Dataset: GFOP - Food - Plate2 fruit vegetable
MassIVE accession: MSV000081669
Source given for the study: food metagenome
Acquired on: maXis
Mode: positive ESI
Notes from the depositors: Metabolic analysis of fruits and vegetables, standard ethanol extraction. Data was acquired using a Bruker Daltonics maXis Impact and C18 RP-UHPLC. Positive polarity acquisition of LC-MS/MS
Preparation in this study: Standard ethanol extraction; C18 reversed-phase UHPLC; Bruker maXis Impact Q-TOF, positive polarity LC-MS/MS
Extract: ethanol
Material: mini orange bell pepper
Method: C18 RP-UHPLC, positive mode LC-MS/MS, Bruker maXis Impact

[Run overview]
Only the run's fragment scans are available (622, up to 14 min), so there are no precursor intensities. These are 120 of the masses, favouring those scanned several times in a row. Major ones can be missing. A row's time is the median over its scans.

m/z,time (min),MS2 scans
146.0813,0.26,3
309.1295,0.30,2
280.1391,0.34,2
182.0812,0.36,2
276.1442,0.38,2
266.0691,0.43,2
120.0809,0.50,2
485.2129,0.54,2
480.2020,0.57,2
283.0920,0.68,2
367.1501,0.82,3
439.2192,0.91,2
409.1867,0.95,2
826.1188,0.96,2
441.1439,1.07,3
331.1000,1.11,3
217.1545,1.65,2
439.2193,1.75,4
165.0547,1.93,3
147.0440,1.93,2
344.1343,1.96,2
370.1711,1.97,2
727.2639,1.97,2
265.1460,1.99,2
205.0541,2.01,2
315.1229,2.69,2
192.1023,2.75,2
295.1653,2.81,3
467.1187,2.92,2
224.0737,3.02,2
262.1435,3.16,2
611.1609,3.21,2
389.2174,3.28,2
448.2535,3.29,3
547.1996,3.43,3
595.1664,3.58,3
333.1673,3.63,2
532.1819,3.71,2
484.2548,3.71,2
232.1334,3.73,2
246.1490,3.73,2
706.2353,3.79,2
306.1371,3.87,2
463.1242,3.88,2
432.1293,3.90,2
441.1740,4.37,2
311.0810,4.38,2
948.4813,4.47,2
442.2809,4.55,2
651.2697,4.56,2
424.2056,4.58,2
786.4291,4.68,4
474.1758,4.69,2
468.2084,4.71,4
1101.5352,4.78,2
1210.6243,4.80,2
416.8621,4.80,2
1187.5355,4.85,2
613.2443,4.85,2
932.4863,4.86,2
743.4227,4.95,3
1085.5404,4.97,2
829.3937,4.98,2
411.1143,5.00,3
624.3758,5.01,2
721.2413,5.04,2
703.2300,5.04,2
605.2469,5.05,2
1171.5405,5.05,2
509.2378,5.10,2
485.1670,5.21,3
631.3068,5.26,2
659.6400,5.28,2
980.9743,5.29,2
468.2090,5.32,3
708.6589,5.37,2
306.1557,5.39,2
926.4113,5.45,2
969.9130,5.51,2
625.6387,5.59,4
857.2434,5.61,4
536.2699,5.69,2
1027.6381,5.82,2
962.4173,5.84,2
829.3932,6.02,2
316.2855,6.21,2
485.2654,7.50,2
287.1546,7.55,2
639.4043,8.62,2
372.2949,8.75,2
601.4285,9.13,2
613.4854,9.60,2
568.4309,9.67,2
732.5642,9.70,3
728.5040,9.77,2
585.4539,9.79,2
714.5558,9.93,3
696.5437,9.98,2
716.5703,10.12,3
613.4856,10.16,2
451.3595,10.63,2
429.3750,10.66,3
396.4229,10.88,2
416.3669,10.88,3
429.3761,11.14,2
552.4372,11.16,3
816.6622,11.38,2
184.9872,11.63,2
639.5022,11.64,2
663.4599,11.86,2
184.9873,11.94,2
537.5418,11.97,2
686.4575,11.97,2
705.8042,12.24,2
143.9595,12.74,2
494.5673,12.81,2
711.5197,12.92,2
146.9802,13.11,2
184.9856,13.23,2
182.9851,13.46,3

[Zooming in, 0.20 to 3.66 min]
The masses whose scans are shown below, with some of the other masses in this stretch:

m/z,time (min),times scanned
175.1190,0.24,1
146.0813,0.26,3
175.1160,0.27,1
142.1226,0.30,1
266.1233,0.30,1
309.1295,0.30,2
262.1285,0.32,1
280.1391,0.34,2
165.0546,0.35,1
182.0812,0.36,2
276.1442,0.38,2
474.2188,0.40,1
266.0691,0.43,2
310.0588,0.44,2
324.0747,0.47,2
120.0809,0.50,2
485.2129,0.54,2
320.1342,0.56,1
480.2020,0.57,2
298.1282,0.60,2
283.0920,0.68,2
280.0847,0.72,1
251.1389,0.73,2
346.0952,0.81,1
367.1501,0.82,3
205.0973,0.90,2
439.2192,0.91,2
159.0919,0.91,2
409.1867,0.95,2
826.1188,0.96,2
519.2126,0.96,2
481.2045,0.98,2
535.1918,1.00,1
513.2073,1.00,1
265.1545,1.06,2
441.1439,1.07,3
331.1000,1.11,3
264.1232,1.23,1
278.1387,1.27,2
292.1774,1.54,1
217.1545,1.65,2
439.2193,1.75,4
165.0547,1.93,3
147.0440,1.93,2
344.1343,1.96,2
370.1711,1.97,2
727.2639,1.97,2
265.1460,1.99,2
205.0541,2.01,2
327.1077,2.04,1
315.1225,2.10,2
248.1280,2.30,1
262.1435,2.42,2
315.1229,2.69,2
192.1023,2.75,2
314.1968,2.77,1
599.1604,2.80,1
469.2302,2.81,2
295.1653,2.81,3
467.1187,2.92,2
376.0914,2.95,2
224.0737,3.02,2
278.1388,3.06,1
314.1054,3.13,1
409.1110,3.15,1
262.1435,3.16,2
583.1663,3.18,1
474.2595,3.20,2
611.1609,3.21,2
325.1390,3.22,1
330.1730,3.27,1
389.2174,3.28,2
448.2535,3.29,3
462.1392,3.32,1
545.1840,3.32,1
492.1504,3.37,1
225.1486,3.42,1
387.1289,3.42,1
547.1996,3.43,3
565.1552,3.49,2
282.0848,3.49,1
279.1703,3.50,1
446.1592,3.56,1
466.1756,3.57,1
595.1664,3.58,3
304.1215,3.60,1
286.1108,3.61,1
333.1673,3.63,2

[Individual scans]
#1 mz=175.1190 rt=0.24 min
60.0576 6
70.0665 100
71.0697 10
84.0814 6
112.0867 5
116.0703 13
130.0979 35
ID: [M+H]+ of C6H14N4O2, probably Arginine, NC(N)=NCCCC(N)C(=O)O.

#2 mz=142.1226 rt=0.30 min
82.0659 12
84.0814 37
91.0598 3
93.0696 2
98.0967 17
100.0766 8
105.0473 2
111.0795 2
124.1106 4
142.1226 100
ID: [M+H]+ of C8H15NO; best candidate, uncertain: Tropine, CN1C2CCC1CC(O)C2.
Structure candidates for C8H15NO [M+H]+, most likely first: Tropine, CN1C2CCC1CC(O)C2 (0.67); other (0.33)
Peak formulas, by exact mass: 82.0659 C5H8N+ (C3H8O lost); 84.0814 C5H10N+ (C3H6O lost); 93.0696 C7H9+; 98.0967 C6H12N+ (C2H4O lost); 100.0766 C5H10NO+ (C3H6 lost); 142.1226 precursor

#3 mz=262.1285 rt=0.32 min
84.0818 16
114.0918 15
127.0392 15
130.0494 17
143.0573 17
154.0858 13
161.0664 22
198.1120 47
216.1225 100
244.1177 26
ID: The ion is C11H20NO6+. Likely class: Carboxylic acids and derivatives.
Structure candidates for C11H21NO7 [M+H-H2O]+, most likely first: CC(C)C(NCC(=O)C(O)C(O)C(O)CO)C(=O)O (0.14); N-(1-deoxy-fructopyranos-1-yl)-valine betaine, CC(C)C(NCC1(O)OCC(O)C(O)C1O)C(=O)O (0.08); N-(1-Deoxy-1-fructosyl)valine, CC(C)C(NCC1(O)OC(CO)C(O)C1O)C(=O)O (0.07); other (0.71)
Peak formulas, by exact mass: 84.0818 C5H10N+ (C6H10O6 lost); 114.0918 C6H12NO+ (C5H8O5 lost); 127.0392 C6H7O3+ (C5H13NO3 lost); 130.0494 C5H8NO3+ (C6H12O3 lost); 154.0858 C8H12NO2+ (C3H8O4 lost); 198.1120 C10H16NO3+ (CH2O2 + H2O lost); 244.1177 C11H18NO5+ (H2O lost)

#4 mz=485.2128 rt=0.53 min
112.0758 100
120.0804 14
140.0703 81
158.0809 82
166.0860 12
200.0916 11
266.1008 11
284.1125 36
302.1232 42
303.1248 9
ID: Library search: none. Ranked ion formulas (unconfirmed): C22H33N2O10+, score 0.45. Low-mass fragments fit 120.0804 C8H10N+, 112.0758 C6H10NO+.

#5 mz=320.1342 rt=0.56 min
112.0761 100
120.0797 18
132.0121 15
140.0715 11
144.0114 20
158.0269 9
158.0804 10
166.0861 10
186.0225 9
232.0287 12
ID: Best ion formula, uncertain: C13H22NO8+.
Peak formulas, by exact mass: 112.0761 C6H10NO+; 140.0715 C7H10NO2+ (C6H12O6 lost); 166.0861 C9H12NO2+ (C4H10O6 lost)

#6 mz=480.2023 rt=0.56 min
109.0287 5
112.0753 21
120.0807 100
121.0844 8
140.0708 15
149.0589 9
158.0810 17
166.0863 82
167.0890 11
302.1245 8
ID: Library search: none. No confident formula. Low-mass fragments fit 140.0708 C7H10NO2+, 120.0807 C8H10N+. Possible markers: 120.0807 (phenylalanine immonium).

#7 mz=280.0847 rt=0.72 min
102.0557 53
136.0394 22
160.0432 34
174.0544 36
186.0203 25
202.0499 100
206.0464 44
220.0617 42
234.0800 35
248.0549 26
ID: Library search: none. No confident formula. Losses from the precursor: CH2O2 to 234.0800. Low-mass fragments fit 102.0557 C4H8NO2+.

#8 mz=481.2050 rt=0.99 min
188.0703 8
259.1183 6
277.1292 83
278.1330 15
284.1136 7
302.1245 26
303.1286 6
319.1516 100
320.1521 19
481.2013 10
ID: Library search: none. No confident formula. Losses from the precursor: C6H10O5 to 319.1516.

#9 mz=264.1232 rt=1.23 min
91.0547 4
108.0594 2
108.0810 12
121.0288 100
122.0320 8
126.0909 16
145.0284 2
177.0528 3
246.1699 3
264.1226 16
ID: Likely formula C14H17NO4 ([M+H]+, ion C14H18NO4+).
Peak formulas, by exact mass: 91.0547 C7H7+ (C7H11NO4 lost); 108.0810 C7H10N+ (C7H8O4 lost); 121.0288 C7H5O2+ (C7H13NO2 lost); 126.0909 C7H12NO+ (C7H6O3 lost); 264.1226 precursor

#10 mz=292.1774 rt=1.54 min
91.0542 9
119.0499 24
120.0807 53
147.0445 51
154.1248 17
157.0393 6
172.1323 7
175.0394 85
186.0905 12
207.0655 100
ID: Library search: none. No confident formula. Low-mass fragments fit 120.0807 C8H10N+, 91.0542 C7H7+. Possible markers: 120.0807 (phenylalanine immonium).

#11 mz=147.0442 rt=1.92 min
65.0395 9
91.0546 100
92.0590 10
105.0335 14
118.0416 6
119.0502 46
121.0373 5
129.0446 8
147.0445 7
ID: The ion is C9H7O2+.
Peak formulas, by exact mass: 65.0395 C5H5+ (C4H2O2 lost); 91.0546 C7H7+ (C2O2 lost); 105.0335 C7H5O+ (C2H2O lost); 119.0502 C8H7O+ (CO lost); 147.0445 precursor

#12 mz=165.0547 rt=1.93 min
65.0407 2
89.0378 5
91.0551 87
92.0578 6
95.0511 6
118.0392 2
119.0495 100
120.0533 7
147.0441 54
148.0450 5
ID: The ion is C9H9O3+. Likely class: Cinnamic acids and derivatives.
Peak formulas, by exact mass: 89.0378 C7H5+ (C2H4O3 lost); 91.0551 C7H7+ (C2H2O3 lost); 119.0495 C8H7O+ (CH2O2 lost); 147.0441 C9H7O2+ (H2O lost)

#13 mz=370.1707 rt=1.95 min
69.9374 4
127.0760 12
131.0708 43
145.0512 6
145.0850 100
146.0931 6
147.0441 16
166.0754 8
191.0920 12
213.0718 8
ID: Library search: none. No confident formula. Low-mass fragments fit 145.0512 C7H5N4+, 131.0708 C6H11O3+, 127.0760 C7H11O2+.

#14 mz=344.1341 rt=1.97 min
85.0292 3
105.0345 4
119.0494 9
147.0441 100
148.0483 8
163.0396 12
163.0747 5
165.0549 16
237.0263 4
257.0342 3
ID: Tentatively Coumaroyl Hexoside, O=C(C=Cc1ccc(O)cc1)OC1OC(CO)C(O)C(O)C1O or a related isomer (C15H18O8, [M+NH4]+). Likely class: Cinnamic acids and derivatives.
Peak formulas, by exact mass: 119.0494 C8H7O+; 147.0441 C9H7O2+ (C6H15NO6 lost); 163.0396 C9H7O3+ (C6H15NO5 lost); 163.0747 C10H11O2+ (C5H11NO6 lost); 165.0549 C9H9O3+ (C6H13NO5 lost)

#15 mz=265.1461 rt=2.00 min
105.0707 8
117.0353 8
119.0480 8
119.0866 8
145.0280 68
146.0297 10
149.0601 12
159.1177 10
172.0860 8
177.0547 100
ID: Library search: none. No confident formula. Low-mass fragments fit 159.1177 C12H15+, 105.0707 C8H9+.

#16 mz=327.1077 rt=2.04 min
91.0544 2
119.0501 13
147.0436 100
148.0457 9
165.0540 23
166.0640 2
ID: Comes out with scan 14, and the two masses fit one molecule, C15H18O8, as [M+NH4]+ there and [M+H]+ here. Likely Coumaroyl Hexoside, O=C(C=Cc1ccc(O)cc1)OC1OC(CO)C(O)C(O)C1O or a close isomer (C15H18O8, [M+H]+). Likely class: Cinnamic acids and derivatives.
Structure candidates for C15H18O8 [M+H]+, most likely first: Coumaroyl Hexoside, O=C(C=Cc1ccc(O)cc1)OC1OC(CO)C(O)C(O)C1O (0.33); O=C(O)C=Cc1ccc(OC2OC(CO)C(O)C(O)C2O)cc1 (0.07); O=C(C=Cc1ccccc1O)OC1OC(CO)C(O)C(O)C1O (0.04); O=C(C=Cc1ccc(O)cc1)OCC1OC(O)C(O)C(O)C1O (0.03); O=c1ccc2c(o1)CC(OC1OC(CO)C(O)C(O)C1O)C=C2 (0.03); other (0.50)
Peak formulas, by exact mass: 119.0501 C8H7O+; 147.0436 C9H7O2+ (C6H12O6 lost); 165.0540 C9H9O3+ (C6H10O5 lost)

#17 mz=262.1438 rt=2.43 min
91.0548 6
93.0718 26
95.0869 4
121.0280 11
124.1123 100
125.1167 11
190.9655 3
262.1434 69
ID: Tentatively Cochlearine, CN1C2CCC1CC(OC(=O)c1cccc(O)c1)C2 or a related isomer (C15H19NO3, [M+H]+).
Structure candidates for C15H19NO3 [M+H]+, most likely first: Cochlearine, CN1C2CCC1CC(OC(=O)c1cccc(O)c1)C2 (0.39); O-(4-Hydroxybenzoyl)tropine, CN1C2CCC1CC(OC(=O)c1ccc(O)cc1)C2 (0.30); other (0.31)
Peak formulas, by exact mass: 91.0548 C7H7+ (C8H13NO3 lost); 121.0280 C7H5O2+ (C8H15NO lost); 124.1123 C8H14N+ (C7H6O3 lost); 262.1434 precursor

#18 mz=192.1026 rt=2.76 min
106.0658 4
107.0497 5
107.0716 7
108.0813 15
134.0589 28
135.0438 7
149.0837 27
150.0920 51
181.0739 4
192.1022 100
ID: The ion is C11H14NO2+. Likely class: Pyridines and derivatives.
Peak formulas, by exact mass: 106.0658 C7H8N+ (C4H6O2 lost); 107.0497 C7H7O+ (C4H7NO lost); 108.0813 C7H10N+ (C4H4O2 lost); 135.0438 C8H7O2+ (C3H7N lost); 149.0837 C9H11NO+•; 150.0920 C9H12NO+ (C2H2O lost); 192.1022 precursor

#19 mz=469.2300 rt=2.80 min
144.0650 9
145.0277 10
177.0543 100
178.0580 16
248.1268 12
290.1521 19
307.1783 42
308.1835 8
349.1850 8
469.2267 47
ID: Likely formula C21H32N4O8 ([M+H]+, ion C21H33N4O8+).
Peak formulas, by exact mass: 144.0650 C6H10NO3+; 177.0543 C10H9O3+; 469.2267 precursor

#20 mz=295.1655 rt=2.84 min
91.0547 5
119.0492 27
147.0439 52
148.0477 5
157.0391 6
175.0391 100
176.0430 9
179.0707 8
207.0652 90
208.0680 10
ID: The ion is C15H23N2O4+.
Peak formulas, by exact mass: 91.0547 C7H7+; 119.0492 C8H7O+ (C7H16N2O3 lost); 147.0439 C9H7O2+ (C6H16N2O2 lost); 157.0391 C9H5N2O+; 179.0707 C10H11O3+ (C5H12N2O lost); 207.0652 C11H11O4+ (C4H12N2 lost)

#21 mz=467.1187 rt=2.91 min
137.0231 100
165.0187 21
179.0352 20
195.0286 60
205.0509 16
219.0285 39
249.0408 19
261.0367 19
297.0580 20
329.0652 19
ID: Likely formula C21H22O12 ([M+H]+, ion C21H23O12+).
Peak formulas, by exact mass: 137.0231 C7H5O3+; 165.0187 C8H5O4+; 179.0352 C9H7O4+; 195.0286 C9H7O5+; 219.0285 C11H7O5+; 249.0408 C12H9O6+; 329.0652 C17H13O7+ (C4H10O5 lost)

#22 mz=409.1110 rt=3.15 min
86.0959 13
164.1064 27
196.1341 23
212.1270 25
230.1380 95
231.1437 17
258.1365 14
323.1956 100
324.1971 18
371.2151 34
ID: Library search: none. No confident formula. Low-mass fragments fit 86.0959 C5H12N+.

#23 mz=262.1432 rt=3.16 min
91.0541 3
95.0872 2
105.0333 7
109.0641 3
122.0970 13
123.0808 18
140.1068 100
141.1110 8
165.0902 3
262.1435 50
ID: Likely formula C15H19NO3 ([M+H]+, ion C15H20NO3+). Likely class: Benzene and substituted derivatives.
Structure candidates for C15H19NO3 [M+H]+, most likely first: CN1C2CC(O)CC1C(OC(=O)c1ccccc1)C2 (0.09); CN1C2CC(OC(=O)c3ccccc3)CC1C(O)C2 (0.06); Hydroxytropacocaine, CN1C2CCC1(O)CC(OC(=O)c1ccccc1)C2 (0.03); other (0.82)
Peak formulas, by exact mass: 105.0333 C7H5O+ (C8H15NO2 lost); 122.0970 C8H12N+ (C7H8O3 lost); 123.0808 C8H11O+ (C7H9NO2 lost); 140.1068 C8H14NO+ (C7H6O2 lost); 262.1435 precursor

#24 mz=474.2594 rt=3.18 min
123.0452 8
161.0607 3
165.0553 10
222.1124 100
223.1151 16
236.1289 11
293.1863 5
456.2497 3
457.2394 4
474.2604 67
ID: [M+H]+ of C25H35N3O6, probably Di-dihydrocaffeoyl spermidine, O=C(CCc1ccc(O)c(O)c1)NCCCCNCCCNC(=O)CCc1ccc(O)c(O)c1. Likely class: Phenols.
Structure candidates for C25H35N3O6 [M+H]+, most likely first: Di-dihydrocaffeoyl spermidine, O=C(CCc1ccc(O)c(O)c1)NCCCCNCCCNC(=O)CCc1ccc(O)c(O)c1 (0.79); NCCCCN(CCCNC(=O)CCc1ccc(O)c(O)c1)C(=O)CCc1ccc(O)c(O)c1 (0.06); NCCCNCCCCN(C(=O)CCc1ccc(O)c(O)c1)C(=O)CCc1ccc(O)c(O)c1 (0.03); NCCCN(CCCCNC(=O)CCc1ccc(O)c(O)c1)C(=O)CCc1ccc(O)c(O)c1 (0.03); other (0.09)
Peak formulas, by exact mass: 123.0452 C7H7O2+ from *Cc1ccc(O)c(O)c1; 165.0553 C9H9O3+ from *C(=O)CCc1ccc(O)c(O)c1; 222.1124 C12H16NO3+ from *CCCNC(=O)CCc1ccc(O)c(O)c1; 236.1289 C13H18NO3+ from *CCCCNC(=O)CCc1ccc(O)c(O)c1; 293.1863 C16H25N2O3+ (C9H11NO3 lost); 474.2604 precursor

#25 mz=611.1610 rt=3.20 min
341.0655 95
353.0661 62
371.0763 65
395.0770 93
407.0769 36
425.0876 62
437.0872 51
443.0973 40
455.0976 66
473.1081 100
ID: The ion is C27H31O16+.
Peak formulas, by exact mass: 341.0655 C18H13O7+; 353.0661 C19H13O7+; 371.0763 C19H15O8+; 443.0973 C22H19O10+ (C5H12O6 lost); 473.1081 C23H21O11+ (C4H10O5 lost)

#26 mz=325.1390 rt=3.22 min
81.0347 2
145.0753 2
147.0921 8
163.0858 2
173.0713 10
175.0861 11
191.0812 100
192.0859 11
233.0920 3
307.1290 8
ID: [M+H]+ of C15H20N2O6, probably Quinoxalinedione + 2Methyl +, Cc1cc2[nH]c(=O)c(=O)n(CC(O)C(O)C(O)CO)c2cc1C. Likely class: Diazanaphthalenes.
Structure candidates for C15H20N2O6 [M+H]+, most likely first: Quinoxalinedione + 2Methyl +, Cc1cc2[nH]c(=O)c(=O)n(CC(O)C(O)C(O)CO)c2cc1C (0.79); Cc1cc2[nH]c(=O)c(=O)[nH]c2c(CC(O)C(O)C(O)CO)c1C (0.05); other (0.16)
Peak formulas, by exact mass: 147.0921 C9H11N2+ (C6H10O6 lost); 173.0713 C10H9N2O+ (C5H12O5 lost); 175.0861 C10H11N2O+ (C5H10O5 lost); 191.0812 C10H11N2O2+ from *n1c(=O)c(=O)[nH]c2cc(C)c(C)cc21; 307.1290 C15H19N2O5+ (H2O lost)

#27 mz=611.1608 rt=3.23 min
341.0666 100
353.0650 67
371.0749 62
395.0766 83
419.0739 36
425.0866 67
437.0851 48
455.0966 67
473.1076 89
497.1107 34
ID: The ion is C27H31O16+.

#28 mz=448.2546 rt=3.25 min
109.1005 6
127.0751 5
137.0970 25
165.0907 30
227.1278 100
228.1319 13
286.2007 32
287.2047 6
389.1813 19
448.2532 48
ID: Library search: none. No confident formula. Losses from the precursor: C3H9N to 389.1813, C6H10O5 to 286.2007. Low-mass fragments fit 137.0970 C9H13O+.

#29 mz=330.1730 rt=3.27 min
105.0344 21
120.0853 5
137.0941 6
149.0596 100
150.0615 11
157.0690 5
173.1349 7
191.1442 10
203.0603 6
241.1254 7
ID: Best ion formula, uncertain: C16H28NO4S+.
Peak formulas, by exact mass: 105.0344 C7H5O+; 120.0853 C5H14NS+; 149.0596 C9H9O2+; 157.0690 C8H13OS+ (C8H15NO3 lost); 191.1442 C13H19O+ (C3H9NO3S lost); 241.1254 C13H21O2S+ (C3H7NO2 lost)

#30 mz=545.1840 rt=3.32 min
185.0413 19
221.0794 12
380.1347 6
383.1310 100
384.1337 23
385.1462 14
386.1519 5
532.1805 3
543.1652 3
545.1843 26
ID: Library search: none. No confident formula. Losses from the precursor: C6H10O5 to 383.1310, C12H20O10 to 221.0794.

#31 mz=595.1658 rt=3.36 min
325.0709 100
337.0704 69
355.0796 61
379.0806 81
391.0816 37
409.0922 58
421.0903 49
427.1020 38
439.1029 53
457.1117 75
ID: Vicenin 2, C27H30O15, [M+H]+, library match (level 2). SMILES O=c1cc(-c2ccc(O)cc2)oc2c(C3OC(CO)C(O)C(O)C3O)c(O)c(C3OC(CO)C(O)C(O)C3O)c(O)c12 The spectrum does not separate it from 5,7-dihydroxy-3-(4-hydroxyphenyl)-6,8-bis[3,4,5-trihydroxy-6-(hydroxymethyl)oxan-2-yl]chromen-4-one (O=c1c(-c2ccc(O)cc2)coc2c(C3OC(CO)C(O)C(O)C3O)c(O)c(C3OC(CO)C(O)C(O)C3O)c(O)c12). Compound class: Phenylpropanoids and polyketides > Flavonoids.
Peak formulas, by exact mass: 325.0709 C18H13O6+; 337.0704 C19H13O6+; 427.1020 C22H19O9+ (C5H12O6 lost)

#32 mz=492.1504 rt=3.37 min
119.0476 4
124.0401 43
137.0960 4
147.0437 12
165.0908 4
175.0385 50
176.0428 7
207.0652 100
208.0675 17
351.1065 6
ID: Likely formula C23H25NO11 ([M+H]+, ion C23H26NO11+). Likely class: Cinnamic acids and derivatives.
Structure candidates for C23H25NO11 [M+H]+, most likely first: COc1cc(C=CC(=O)OCC2OC(OC(=O)c3cccnc3)C(O)C(O)C2O)cc(OC)c1O (in silico) (0.21); other (0.79)
Peak formulas, by exact mass: 124.0401 C6H6NO2+; 147.0437 C9H7O2+; 175.0385 C10H7O3+; 207.0652 C11H11O4+

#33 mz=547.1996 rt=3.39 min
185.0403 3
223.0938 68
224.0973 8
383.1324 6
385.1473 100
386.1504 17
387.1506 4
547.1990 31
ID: Likely formula C22H36O14 ([M+Na]+, ion C22H36NaO14+).
Peak formulas, by exact mass: 223.0938 C10H16NaO4+; 383.1324 C16H24NaO9+ (C6H12O5 lost); 385.1473 C16H26NaO9+ (C6H10O5 lost); 547.1990 precursor

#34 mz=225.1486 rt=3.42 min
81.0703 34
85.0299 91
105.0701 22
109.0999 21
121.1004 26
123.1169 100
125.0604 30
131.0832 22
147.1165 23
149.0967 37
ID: Likely formula C13H20O3 ([M+H]+, ion C13H21O3+).
Peak formulas, by exact mass: 81.0703 C6H9+ (C7H12O3 lost); 105.0701 C8H9+ (C5H12O3 lost); 121.1004 C9H13+ (C4H8O3 lost); 123.1169 C9H15+ (C4H6O3 lost); 125.0604 C7H9O2+ (C6H12O lost); 147.1165 C11H15+ (C2H6O3 lost); 149.0967 C10H13O+ (C3H8O2 lost)

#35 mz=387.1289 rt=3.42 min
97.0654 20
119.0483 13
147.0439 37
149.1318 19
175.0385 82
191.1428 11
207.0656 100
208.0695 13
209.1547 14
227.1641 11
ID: Likely formula C17H22O10 ([M+H]+, ion C17H23O10+). Likely class: Cinnamic acids and derivatives.
Structure candidates for C17H22O10 [M+H]+, most likely first: COc1cc(C=CC(=O)OCC2OC(O)C(O)C(O)C2O)cc(OC)c1O (0.11); Sinapoylhexoside, COc1cc(C=CC(=O)OC2OC(CO)C(O)C(O)C2O)cc(OC)c1O (0.10); other (0.79)
Peak formulas, by exact mass: 97.0654 C6H9O+; 147.0439 C9H7O2+; 149.1318 C11H17+; 175.0385 C10H7O3+; 191.1428 C13H19O+ (C4H4O9 lost); 207.0656 C11H11O4+ (C6H12O6 lost); 209.1547 C13H21O2+ (C4H2O8 lost)

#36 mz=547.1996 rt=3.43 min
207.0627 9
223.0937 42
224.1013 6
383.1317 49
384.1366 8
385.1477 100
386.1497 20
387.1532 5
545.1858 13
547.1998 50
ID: Likely formula C22H36O14 ([M+Na]+, ion C22H36NaO14+).
Peak formulas, by exact mass: 207.0627 C9H12NaO4+; 223.0937 C10H16NaO4+; 383.1317 C16H24NaO9+ (C6H12O5 lost); 385.1477 C16H26NaO9+ (C6H10O5 lost); 547.1998 precursor

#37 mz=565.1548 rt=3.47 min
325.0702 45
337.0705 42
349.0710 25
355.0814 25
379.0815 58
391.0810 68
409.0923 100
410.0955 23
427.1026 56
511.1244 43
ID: The ion is C26H29O14+.

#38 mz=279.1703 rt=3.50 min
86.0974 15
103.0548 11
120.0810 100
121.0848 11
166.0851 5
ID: Tentatively H-Phe-Leu-OH, CC(C)CC(NC(=O)C(N)Cc1ccccc1)C(=O)O or a related isomer (C15H22N2O3, [M+H]+). Likely class: Carboxylic acids and derivatives.
Peak formulas, by exact mass: 86.0974 C5H12N+ (C10H11NO3 lost); 103.0548 C8H7+ (C7H16N2O3 lost); 120.0810 C8H10N+ (C7H13NO3 lost)

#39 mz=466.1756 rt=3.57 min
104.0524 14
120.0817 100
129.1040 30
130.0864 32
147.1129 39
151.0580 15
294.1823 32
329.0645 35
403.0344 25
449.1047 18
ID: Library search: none. No confident formula. Low-mass fragments fit 147.1129 C6H15N2O2+, 130.0864 C6H12NO2+.

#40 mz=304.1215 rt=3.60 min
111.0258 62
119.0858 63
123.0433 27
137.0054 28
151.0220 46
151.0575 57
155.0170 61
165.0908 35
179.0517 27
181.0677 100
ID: Likely formula C13H21NO5S ([M+H]+, ion C13H22NO5S+).
Peak formulas, by exact mass: 111.0258 C6H7S+ (C7H15NO5 lost); 119.0858 C9H11+ (C4H11NO5S lost); 137.0054 C7H5OS+; 151.0220 C8H7OS+; 151.0575 C9H11S+ (C4H11NO5 lost); 155.0170 C7H7O2S+ (C6H15NO3 lost); 165.0908 C10H13O2+ (C3H9NO3S lost); 181.0677 C10H13OS+ (C3H9NO4 lost)

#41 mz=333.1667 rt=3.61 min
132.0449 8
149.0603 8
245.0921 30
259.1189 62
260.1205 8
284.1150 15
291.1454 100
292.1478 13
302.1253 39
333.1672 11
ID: Likely formula C15H20N6O3 ([M+H]+, ion C15H21N6O3+).
Peak formulas, by exact mass: 132.0449 C8H6NO+; 149.0603 C9H9O2+ (C6H12N6O lost); 245.0921 C13H13N2O3+ (C2H8N4 lost); 259.1189 C13H15N4O2+ (C2H6N2O lost); 284.1150 C14H14N5O2+; 291.1454 C14H19N4O3+ (CH2N2 lost); 302.1253 C14H16N5O3+ (CH5N lost); 333.1672 precursor

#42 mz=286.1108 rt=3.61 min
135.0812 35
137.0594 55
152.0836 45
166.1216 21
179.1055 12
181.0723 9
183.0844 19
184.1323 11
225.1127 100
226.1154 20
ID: The ion is C13H20NO4S+. Another ion of the same compound would help confirm this.
Peak formulas, by exact mass: 135.0812 C9H11O+ (C4H9NO3S lost); 137.0594 C8H9O2+ (C5H11NO2S lost); 152.0836 C9H12O2+•; 183.0844 C10H15OS+ (C3H5NO3 lost); 225.1127 C12H17O4+ (CH3NS lost)

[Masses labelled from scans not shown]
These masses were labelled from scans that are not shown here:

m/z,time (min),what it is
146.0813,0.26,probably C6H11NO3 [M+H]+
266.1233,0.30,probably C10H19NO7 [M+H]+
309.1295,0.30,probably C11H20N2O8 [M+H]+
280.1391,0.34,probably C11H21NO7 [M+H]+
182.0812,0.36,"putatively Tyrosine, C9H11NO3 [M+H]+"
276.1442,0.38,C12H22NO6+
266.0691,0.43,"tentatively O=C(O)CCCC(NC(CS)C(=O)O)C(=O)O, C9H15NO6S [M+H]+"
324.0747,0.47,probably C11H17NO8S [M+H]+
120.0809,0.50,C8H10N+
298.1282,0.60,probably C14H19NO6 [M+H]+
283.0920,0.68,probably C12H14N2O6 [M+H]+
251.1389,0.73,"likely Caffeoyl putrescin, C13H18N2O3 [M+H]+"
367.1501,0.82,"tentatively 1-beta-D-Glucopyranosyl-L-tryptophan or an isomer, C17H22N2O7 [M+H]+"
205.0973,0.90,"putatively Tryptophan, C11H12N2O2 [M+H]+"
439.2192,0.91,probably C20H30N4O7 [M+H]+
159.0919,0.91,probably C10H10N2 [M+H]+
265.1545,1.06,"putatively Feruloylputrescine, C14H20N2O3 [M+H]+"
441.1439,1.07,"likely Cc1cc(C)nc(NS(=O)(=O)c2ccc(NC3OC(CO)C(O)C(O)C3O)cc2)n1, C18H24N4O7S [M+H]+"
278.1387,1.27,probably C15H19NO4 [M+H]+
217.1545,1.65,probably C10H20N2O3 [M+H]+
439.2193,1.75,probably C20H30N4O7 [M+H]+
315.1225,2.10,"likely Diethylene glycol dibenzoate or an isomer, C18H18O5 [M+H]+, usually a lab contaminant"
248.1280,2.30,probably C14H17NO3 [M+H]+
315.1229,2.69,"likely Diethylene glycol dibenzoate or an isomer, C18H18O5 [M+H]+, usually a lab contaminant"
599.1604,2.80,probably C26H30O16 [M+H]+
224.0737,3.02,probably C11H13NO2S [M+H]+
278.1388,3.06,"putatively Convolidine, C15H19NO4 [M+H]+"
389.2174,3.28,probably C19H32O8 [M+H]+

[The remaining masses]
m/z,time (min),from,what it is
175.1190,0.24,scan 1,"likely Arginine, C6H14N4O2 [M+H]+"
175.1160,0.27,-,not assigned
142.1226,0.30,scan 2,"tentatively Tropine, C8H15NO [M+H]+"
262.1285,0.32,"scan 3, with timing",probably [M+H-H2O]+ of the molecule that gives 280.1391 (C11H21NO7)
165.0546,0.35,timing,probably [M+H-NH3]+ of the molecule that gives 182.0812 (putatively Tyrosine)
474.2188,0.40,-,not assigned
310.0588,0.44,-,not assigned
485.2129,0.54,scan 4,not assigned
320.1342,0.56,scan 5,tentatively C13H22NO8+
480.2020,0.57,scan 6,not assigned
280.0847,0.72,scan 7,not assigned
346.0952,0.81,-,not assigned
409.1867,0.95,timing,probably [2M+H]+ of the molecule that gives 205.0973 (putatively Tryptophan)
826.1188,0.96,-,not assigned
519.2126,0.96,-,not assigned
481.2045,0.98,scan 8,not assigned
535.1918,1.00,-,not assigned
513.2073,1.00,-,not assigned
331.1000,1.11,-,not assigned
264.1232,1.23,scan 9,probably C14H17NO4 [M+H]+
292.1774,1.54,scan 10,not assigned
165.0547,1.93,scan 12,C9H9O3+
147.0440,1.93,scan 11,C9H7O2+
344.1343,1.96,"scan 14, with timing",probably [M+NH4]+ of the molecule that gives 327.1077 (likely Coumaroyl Hexoside or an isomer)
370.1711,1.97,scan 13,not assigned
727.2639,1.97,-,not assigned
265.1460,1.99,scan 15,not assigned
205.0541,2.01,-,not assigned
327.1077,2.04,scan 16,"likely Coumaroyl Hexoside or an isomer, C15H18O8 [M+H]+"
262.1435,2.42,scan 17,"tentatively Cochlearine or an isomer, C15H19NO3 [M+H]+"
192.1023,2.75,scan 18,C11H14NO2+
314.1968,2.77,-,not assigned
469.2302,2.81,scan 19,probably C21H32N4O8 [M+H]+
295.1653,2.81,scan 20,C15H23N2O4+
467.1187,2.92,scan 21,probably C21H22O12 [M+H]+
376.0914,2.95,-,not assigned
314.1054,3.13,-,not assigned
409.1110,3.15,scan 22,not assigned
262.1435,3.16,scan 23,probably C15H19NO3 [M+H]+
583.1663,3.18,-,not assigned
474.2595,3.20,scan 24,"likely Di-dihydrocaffeoyl spermidine, C25H35N3O6 [M+H]+"
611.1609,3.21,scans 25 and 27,C27H31O16+
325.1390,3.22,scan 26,"likely Quinoxalinedione + 2Methyl +, C15H20N2O6 [M+H]+"
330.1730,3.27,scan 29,tentatively C16H28NO4S+
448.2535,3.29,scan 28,not assigned
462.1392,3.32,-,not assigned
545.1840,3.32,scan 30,not assigned
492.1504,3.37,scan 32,probably C23H25NO11 [M+H]+
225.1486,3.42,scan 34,probably C13H20O3 [M+H]+
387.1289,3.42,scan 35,probably C17H22O10 [M+H]+
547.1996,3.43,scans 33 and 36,probably C22H36O14 [M+Na]+
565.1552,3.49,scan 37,probably C26H29O14+
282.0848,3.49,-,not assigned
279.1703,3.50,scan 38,"tentatively H-Phe-Leu-OH or an isomer, C15H22N2O3 [M+H]+"
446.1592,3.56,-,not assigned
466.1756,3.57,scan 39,not assigned
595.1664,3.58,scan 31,"putatively Vicenin 2 or an isomer, C27H30O15 [M+H]+"
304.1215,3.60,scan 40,probably C13H21NO5S [M+H]+
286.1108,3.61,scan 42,probably C13H20NO4S+
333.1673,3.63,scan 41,probably C15H20N6O3 [M+H]+

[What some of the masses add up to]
- At 0.34 min, 2 masses probably come from one molecule, C11H21NO7: 280.1391 [M+H]+ and 262.1285 [M+H-H2O]+.
- At 0.36 min, 2 masses probably come from one molecule, putatively Tyrosine (C9H11NO3): 182.0812 [M+H]+ and 165.0546 [M+H-NH3]+.
- At 0.90 min, 2 masses probably come from one molecule, putatively Tryptophan (C11H12N2O2): 205.0973 [M+H]+ and 409.1867 [2M+H]+.
- At 2.04 min, 2 masses probably come from one molecule, likely Coumaroyl Hexoside or an isomer (C15H18O8): 327.1077 [M+H]+ and 344.1343 [M+NH4]+.